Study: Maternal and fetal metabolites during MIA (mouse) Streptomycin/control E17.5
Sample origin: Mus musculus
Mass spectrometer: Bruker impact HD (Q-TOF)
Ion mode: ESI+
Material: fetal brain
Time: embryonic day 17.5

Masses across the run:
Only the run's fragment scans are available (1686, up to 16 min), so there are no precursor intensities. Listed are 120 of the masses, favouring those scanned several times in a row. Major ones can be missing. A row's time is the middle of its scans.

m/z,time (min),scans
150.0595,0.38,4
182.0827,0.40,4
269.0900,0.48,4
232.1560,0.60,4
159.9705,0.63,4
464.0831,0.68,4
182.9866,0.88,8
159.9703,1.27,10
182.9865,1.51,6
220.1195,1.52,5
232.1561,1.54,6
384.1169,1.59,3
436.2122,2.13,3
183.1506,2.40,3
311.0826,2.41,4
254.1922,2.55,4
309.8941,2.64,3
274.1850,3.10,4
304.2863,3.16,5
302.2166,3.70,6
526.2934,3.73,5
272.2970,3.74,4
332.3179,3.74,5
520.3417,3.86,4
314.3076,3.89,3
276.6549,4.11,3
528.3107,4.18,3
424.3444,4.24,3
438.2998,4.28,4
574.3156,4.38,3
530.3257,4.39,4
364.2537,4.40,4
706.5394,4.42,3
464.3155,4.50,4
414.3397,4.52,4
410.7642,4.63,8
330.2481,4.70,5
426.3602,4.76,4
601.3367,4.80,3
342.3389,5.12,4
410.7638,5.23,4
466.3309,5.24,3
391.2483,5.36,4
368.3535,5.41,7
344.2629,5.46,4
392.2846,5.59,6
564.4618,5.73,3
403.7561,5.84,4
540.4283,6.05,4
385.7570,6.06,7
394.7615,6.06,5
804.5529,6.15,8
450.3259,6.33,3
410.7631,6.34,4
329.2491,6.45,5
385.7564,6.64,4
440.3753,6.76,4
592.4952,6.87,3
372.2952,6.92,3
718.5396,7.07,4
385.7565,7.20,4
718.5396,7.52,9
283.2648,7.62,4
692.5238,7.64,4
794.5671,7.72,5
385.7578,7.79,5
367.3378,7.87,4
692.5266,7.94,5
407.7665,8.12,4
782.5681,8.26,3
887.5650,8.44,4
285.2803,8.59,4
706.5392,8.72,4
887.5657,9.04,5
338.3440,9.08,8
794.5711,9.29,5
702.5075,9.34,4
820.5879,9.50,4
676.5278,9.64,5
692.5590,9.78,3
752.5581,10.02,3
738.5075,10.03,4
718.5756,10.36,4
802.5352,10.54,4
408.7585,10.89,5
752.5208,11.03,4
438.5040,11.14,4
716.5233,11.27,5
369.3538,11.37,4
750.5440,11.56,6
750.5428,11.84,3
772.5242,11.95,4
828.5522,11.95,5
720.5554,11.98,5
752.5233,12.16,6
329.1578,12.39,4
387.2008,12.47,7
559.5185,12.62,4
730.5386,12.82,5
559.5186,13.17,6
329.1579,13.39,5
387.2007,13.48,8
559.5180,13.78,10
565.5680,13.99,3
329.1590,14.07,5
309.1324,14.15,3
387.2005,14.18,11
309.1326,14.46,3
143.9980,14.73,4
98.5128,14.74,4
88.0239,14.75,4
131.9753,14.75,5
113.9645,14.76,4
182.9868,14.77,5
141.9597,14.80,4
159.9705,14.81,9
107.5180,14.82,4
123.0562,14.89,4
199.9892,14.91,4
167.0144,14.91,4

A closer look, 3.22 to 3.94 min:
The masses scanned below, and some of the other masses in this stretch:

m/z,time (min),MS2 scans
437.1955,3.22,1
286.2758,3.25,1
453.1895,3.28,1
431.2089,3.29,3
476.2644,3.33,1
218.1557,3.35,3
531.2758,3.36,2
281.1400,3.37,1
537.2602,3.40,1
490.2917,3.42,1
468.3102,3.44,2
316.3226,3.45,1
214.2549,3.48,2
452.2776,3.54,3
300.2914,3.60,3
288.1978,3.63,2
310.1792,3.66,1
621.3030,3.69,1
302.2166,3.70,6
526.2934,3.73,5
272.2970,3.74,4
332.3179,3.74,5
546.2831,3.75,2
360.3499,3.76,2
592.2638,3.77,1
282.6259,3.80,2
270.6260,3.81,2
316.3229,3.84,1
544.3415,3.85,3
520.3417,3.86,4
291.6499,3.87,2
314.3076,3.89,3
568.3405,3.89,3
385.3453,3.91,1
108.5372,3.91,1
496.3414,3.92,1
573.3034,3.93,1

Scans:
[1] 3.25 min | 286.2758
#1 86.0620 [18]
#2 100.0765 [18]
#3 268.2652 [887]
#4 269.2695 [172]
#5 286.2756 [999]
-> C17H36NO2+; most likely C17H35NO2 as [M+H]+. No structure assigned.
Peaks: m/z 268.2652 C17H34NO+ (loss of H2O) | m/z 286.2756 C17H36NO2+ (precursor)

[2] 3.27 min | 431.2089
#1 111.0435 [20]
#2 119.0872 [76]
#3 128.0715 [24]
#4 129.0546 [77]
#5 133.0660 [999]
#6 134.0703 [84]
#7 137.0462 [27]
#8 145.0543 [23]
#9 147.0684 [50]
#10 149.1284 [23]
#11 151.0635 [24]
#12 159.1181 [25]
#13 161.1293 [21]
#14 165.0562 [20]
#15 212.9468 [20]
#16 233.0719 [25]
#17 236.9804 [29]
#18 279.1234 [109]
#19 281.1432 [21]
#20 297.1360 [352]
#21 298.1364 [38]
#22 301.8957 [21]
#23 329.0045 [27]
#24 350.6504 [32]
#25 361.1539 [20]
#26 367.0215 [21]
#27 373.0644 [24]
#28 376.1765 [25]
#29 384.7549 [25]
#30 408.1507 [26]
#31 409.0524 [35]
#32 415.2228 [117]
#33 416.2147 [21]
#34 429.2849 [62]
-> Ion formula probably C24H31O7+.
Peaks: m/z 119.0872 C9H11+ | m/z 129.0546 C6H9O3+ | m/z 133.0660 C9H9O+ | m/z 279.1234 C15H19O5+ (loss of C9H12O2) | m/z 297.1360 C15H21O6+ (loss of C9H10O)

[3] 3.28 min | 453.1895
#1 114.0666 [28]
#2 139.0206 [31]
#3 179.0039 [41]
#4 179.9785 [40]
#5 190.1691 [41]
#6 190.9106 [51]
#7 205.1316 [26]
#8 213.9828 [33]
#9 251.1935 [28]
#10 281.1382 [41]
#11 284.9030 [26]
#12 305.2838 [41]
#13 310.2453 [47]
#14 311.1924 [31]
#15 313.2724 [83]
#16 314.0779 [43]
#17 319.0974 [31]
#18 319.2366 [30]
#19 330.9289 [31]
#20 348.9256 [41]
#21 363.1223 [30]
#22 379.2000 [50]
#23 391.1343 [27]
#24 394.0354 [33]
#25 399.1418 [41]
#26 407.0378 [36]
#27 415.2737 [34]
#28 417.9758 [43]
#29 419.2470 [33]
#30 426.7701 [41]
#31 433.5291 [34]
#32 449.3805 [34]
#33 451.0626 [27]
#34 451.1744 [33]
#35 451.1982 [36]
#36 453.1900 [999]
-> Ion formula probably C24H30NaO7+. Another ion of the same compound would help confirm this.

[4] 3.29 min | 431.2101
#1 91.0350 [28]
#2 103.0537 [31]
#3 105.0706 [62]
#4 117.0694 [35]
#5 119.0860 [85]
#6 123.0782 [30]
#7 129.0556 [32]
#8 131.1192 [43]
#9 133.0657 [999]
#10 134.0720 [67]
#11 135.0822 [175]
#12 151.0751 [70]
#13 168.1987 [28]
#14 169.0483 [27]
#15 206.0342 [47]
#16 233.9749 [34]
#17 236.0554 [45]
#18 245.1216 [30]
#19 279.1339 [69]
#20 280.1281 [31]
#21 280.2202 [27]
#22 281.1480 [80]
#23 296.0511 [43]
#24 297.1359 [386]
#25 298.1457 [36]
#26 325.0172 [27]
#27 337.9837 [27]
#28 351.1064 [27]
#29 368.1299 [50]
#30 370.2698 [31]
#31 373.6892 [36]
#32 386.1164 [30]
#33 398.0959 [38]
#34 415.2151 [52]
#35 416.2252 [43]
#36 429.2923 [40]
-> Ion formula probably C24H31O7+. This scan alone may not settle the call.
Peaks: m/z 105.0706 C8H9+ | m/z 119.0860 C9H11+ | m/z 133.0657 C9H9O+ | m/z 135.0822 C9H11O+ | m/z 151.0751 C9H11O2+ | m/z 297.1359 C15H21O6+ (loss of C9H10O)

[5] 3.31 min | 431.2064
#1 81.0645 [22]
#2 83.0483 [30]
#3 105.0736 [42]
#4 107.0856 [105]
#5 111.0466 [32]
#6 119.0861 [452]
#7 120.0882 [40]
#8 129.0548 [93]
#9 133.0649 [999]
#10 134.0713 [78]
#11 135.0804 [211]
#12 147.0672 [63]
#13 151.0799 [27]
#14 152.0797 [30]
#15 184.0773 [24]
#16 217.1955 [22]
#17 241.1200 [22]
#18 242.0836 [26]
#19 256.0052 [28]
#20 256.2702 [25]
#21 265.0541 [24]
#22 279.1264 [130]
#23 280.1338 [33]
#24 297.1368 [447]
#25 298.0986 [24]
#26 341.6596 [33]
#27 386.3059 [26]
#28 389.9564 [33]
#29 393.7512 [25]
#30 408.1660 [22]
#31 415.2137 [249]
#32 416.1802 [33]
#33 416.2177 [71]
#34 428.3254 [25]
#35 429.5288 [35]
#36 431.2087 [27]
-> C24H31O7+; most likely C24H30O7 as [M+H]+. No structure assigned.
Peaks: m/z 107.0856 C8H11+ | m/z 119.0861 C9H11+ | m/z 129.0548 C6H9O3+ | m/z 133.0649 C9H9O+ | m/z 135.0804 C9H11O+ | m/z 147.0672 C6H11O4+ | m/z 279.1264 C15H19O5+ (loss of C9H12O2) | m/z 297.1368 C15H21O6+ (loss of C9H10O) | m/z 431.2087 C24H31O7+ (precursor)

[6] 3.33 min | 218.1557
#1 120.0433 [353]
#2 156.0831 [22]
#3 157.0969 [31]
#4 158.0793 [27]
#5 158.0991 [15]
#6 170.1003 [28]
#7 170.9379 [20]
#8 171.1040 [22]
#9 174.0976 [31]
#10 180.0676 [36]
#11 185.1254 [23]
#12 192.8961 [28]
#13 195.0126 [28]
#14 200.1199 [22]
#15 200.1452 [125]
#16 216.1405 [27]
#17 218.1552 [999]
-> Ion formula probably C14H20NO+. This scan alone may not settle the call.

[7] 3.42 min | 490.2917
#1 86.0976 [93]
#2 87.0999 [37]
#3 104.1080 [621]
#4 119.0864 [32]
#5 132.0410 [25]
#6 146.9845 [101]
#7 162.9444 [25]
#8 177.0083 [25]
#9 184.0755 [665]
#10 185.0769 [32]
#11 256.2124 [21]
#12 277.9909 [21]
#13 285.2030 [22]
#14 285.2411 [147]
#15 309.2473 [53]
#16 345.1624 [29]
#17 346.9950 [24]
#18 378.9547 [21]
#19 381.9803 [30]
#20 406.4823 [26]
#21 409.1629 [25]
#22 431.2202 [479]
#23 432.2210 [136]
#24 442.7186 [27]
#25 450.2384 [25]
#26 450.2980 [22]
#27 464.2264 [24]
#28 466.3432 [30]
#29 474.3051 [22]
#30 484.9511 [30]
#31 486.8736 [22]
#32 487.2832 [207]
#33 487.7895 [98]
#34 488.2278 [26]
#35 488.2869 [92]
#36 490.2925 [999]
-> Composition C22H46NNaO7P+; not identified further.
Peaks: m/z 86.0976 C5H12N+ | m/z 104.1080 C5H14NO+ | m/z 119.0864 C9H11+ | m/z 146.9845 C4H4O4P+ | m/z 309.2473 C19H33O3+ | m/z 431.2202 C19H37NaO7P+ (loss of C3H9N) | m/z 490.2925 C22H46NNaO7P+ (precursor)

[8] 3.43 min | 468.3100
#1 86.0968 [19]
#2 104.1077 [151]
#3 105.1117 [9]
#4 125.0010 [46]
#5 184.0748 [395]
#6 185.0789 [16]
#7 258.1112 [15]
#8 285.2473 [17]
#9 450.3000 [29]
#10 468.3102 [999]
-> Level 3: LPC 14:0 | C22H46NO7P | [M+H]+.
Peaks: m/z 86.0968 C5H12N+ | m/z 104.1077 C5H14NO+ | m/z 125.0010 C2H6O4P+ | m/z 184.0748 C5H15NO4P+ | m/z 450.3000 C22H45NO6P+ (loss of H2O) | m/z 468.3102 C22H47NO7P+ (precursor)

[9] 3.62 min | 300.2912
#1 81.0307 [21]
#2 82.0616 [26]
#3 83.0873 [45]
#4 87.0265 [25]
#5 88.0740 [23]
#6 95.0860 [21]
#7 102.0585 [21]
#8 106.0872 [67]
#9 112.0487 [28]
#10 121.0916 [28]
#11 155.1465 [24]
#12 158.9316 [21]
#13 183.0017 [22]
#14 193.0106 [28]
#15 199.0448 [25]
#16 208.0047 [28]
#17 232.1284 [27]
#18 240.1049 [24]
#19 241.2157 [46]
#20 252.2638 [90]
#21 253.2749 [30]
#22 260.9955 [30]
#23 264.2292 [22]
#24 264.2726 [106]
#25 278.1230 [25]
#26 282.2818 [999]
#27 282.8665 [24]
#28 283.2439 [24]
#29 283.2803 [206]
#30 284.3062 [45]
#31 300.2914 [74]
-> C18H38NO2+; most likely C18H37NO2 as [M+H]+. No structure assigned.
Peaks: m/z 83.0873 C6H11+ | m/z 106.0872 C4H12NO2+ (loss of C14H26) | m/z 264.2726 C18H34N+ (loss of 2 H2O) | m/z 282.2818 C18H36NO+ (loss of H2O) | m/z 300.2914 C18H38NO2+ (precursor)

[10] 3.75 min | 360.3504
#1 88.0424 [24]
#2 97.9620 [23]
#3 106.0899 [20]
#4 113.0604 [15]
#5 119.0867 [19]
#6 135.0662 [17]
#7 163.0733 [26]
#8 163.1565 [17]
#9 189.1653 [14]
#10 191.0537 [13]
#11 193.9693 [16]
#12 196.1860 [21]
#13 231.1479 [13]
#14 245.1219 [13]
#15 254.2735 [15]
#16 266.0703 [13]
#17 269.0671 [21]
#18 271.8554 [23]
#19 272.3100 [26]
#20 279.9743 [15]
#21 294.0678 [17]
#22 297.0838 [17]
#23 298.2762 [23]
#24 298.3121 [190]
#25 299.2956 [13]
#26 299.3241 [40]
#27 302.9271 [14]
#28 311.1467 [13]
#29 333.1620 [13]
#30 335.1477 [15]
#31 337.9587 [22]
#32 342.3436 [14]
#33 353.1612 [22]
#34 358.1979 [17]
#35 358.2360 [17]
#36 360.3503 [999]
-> Ion formula probably C21H46NO3+. This scan alone may not settle the call.

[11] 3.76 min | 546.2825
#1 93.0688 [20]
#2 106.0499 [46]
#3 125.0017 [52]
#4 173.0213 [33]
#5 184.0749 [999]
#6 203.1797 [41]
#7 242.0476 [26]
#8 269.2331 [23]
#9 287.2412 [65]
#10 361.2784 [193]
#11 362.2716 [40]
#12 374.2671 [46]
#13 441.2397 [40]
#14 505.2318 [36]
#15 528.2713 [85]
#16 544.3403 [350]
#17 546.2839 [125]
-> Probably LPS 20:4, C26H44NO9P, as [M+H]+.
Peaks: m/z 106.0499 C3H8NO3+ | m/z 125.0017 C2H6O4P+ | m/z 184.0749 C5H15NO4P+ | m/z 203.1797 C15H23+ | m/z 287.2412 C20H31O+ | m/z 361.2784 C23H37O3+ (loss of C3H8NO6P) | m/z 528.2713 C26H43NO8P+ (loss of H2O) | m/z 546.2839 C26H45NO9P+ (precursor)

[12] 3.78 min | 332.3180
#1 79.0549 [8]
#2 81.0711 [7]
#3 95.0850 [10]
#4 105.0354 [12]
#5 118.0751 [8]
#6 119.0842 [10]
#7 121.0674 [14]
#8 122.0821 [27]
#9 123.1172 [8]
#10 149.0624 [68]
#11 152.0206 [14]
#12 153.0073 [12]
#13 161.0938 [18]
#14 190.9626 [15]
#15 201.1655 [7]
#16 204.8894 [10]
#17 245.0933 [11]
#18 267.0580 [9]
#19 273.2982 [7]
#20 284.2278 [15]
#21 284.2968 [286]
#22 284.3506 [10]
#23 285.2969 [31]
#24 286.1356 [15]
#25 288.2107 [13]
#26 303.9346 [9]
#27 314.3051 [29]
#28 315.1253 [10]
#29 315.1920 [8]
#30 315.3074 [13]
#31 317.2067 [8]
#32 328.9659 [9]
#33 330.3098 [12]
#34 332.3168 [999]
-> Ion formula probably C19H42NO3+. This scan alone may not settle the call.
Peaks: m/z 122.0821 C4H12NO3+ | m/z 284.2968 C18H38NO+ (loss of CH4O2) | m/z 314.3051 C19H40NO2+ (loss of H2O) | m/z 332.3168 C19H42NO3+ (precursor)

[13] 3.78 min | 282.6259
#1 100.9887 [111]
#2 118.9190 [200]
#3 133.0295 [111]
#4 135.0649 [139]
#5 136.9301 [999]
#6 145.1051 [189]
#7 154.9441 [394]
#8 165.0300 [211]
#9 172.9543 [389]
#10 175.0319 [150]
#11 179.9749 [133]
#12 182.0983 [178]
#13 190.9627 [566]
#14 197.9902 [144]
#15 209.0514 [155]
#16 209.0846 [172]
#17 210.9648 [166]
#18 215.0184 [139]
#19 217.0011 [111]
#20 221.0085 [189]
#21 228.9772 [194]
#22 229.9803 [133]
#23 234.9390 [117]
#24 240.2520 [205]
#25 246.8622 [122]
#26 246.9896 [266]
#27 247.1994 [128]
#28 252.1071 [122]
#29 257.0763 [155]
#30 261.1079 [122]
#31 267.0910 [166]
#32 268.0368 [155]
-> Likely inorganic or metal-containing ion. This scan alone may not settle the call.

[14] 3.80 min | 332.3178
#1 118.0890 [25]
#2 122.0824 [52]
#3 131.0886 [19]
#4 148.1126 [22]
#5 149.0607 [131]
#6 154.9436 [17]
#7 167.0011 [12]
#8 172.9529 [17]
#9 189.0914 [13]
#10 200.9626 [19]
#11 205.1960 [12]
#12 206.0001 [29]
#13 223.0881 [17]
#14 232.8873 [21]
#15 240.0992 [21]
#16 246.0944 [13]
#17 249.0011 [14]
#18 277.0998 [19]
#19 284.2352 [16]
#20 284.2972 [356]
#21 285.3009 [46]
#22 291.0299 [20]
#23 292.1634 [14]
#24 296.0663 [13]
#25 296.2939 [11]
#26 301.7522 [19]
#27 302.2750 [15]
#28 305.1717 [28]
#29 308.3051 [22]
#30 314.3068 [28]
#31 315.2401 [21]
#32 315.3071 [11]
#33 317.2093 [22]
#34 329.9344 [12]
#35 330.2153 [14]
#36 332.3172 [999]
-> Ion formula probably C19H42NO3+. This scan alone may not settle the call.
Peaks: m/z 122.0824 C4H12NO3+ | m/z 284.2972 C18H38NO+ (loss of CH4O2) | m/z 314.3068 C19H40NO2+ (loss of H2O) | m/z 332.3172 C19H42NO3+ (precursor)

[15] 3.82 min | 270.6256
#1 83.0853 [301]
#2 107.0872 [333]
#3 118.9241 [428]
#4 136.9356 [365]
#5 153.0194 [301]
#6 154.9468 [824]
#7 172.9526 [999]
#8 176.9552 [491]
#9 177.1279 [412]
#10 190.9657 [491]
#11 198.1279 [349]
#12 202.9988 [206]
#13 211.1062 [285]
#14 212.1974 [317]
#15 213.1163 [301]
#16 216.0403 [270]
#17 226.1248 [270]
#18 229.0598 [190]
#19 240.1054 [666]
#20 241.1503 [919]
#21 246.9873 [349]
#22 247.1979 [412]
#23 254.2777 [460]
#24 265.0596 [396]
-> No formula scored well. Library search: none.

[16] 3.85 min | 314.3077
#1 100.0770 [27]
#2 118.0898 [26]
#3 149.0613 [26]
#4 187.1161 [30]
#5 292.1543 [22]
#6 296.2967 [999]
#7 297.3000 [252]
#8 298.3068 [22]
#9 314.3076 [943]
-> Ion formula probably C19H40NO2+. This scan alone may not settle the call.
Peaks: m/z 296.2967 C19H38NO+ (loss of H2O) | m/z 314.3076 C19H40NO2+ (precursor)

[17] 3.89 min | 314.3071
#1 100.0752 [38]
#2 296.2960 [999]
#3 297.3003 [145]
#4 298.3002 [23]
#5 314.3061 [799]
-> C19H40NO2+; most likely C19H39NO2 as [M+H]+. No structure assigned.
Peaks: m/z 296.2960 C19H38NO+ (loss of H2O) | m/z 314.3061 C19H40NO2+ (precursor)

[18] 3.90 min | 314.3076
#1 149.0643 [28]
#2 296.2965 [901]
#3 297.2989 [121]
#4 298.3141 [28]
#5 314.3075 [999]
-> Ion formula probably C19H40NO2+. This scan alone may not settle the call.
Peaks: m/z 296.2965 C19H38NO+ (loss of H2O) | m/z 314.3075 C19H40NO2+ (precursor)

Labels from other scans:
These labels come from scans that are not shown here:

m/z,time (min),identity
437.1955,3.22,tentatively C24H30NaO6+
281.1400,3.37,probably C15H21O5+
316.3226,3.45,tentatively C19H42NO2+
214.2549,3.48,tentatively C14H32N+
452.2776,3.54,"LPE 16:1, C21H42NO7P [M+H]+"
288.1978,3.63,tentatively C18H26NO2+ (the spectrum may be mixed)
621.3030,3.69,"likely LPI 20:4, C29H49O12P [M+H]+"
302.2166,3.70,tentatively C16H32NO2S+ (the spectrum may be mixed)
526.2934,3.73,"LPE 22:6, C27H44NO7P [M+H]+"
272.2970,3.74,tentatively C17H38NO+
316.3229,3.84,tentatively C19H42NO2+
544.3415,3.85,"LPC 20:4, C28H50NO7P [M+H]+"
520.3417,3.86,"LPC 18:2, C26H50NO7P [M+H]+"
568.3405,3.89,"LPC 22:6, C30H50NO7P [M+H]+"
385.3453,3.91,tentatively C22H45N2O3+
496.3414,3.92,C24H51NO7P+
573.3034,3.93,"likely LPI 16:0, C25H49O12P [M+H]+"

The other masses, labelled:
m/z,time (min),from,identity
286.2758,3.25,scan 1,probably C17H35NO2 [M+H]+
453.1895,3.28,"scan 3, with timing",probably [M+Na]+ of the molecule that gives 431.2089 (C24H30O7)
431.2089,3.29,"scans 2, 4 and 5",probably C24H30O7 [M+H]+
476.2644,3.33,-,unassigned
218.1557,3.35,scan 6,tentatively C14H20NO+
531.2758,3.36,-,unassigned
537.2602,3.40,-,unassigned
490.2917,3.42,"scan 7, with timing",probably [M+Na]+ of the molecule that gives 468.3102 (LPC 14:0)
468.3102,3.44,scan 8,"LPC 14:0, C22H46NO7P [M+H]+"
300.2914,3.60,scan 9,probably C18H37NO2 [M+H]+
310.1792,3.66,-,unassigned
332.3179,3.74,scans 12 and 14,tentatively C19H42NO3+
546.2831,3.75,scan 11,"likely LPS 20:4, C26H44NO9P [M+H]+"
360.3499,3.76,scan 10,tentatively C21H46NO3+
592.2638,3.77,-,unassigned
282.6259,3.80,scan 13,probably an inorganic or metal-containing ion
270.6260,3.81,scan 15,unassigned
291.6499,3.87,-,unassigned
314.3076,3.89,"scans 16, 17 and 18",probably C19H39NO2 [M+H]+
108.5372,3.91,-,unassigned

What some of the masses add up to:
- At 3.29 min, 2 masses probably come from one molecule, C24H30O7: 431.2089 [M+H]+ and 453.1895 [M+Na]+.
- At 3.44 min, 2 masses probably come from one molecule, LPC 14:0 (C22H46NO7P): 468.3102 [M+H]+ and 490.2917 [M+Na]+.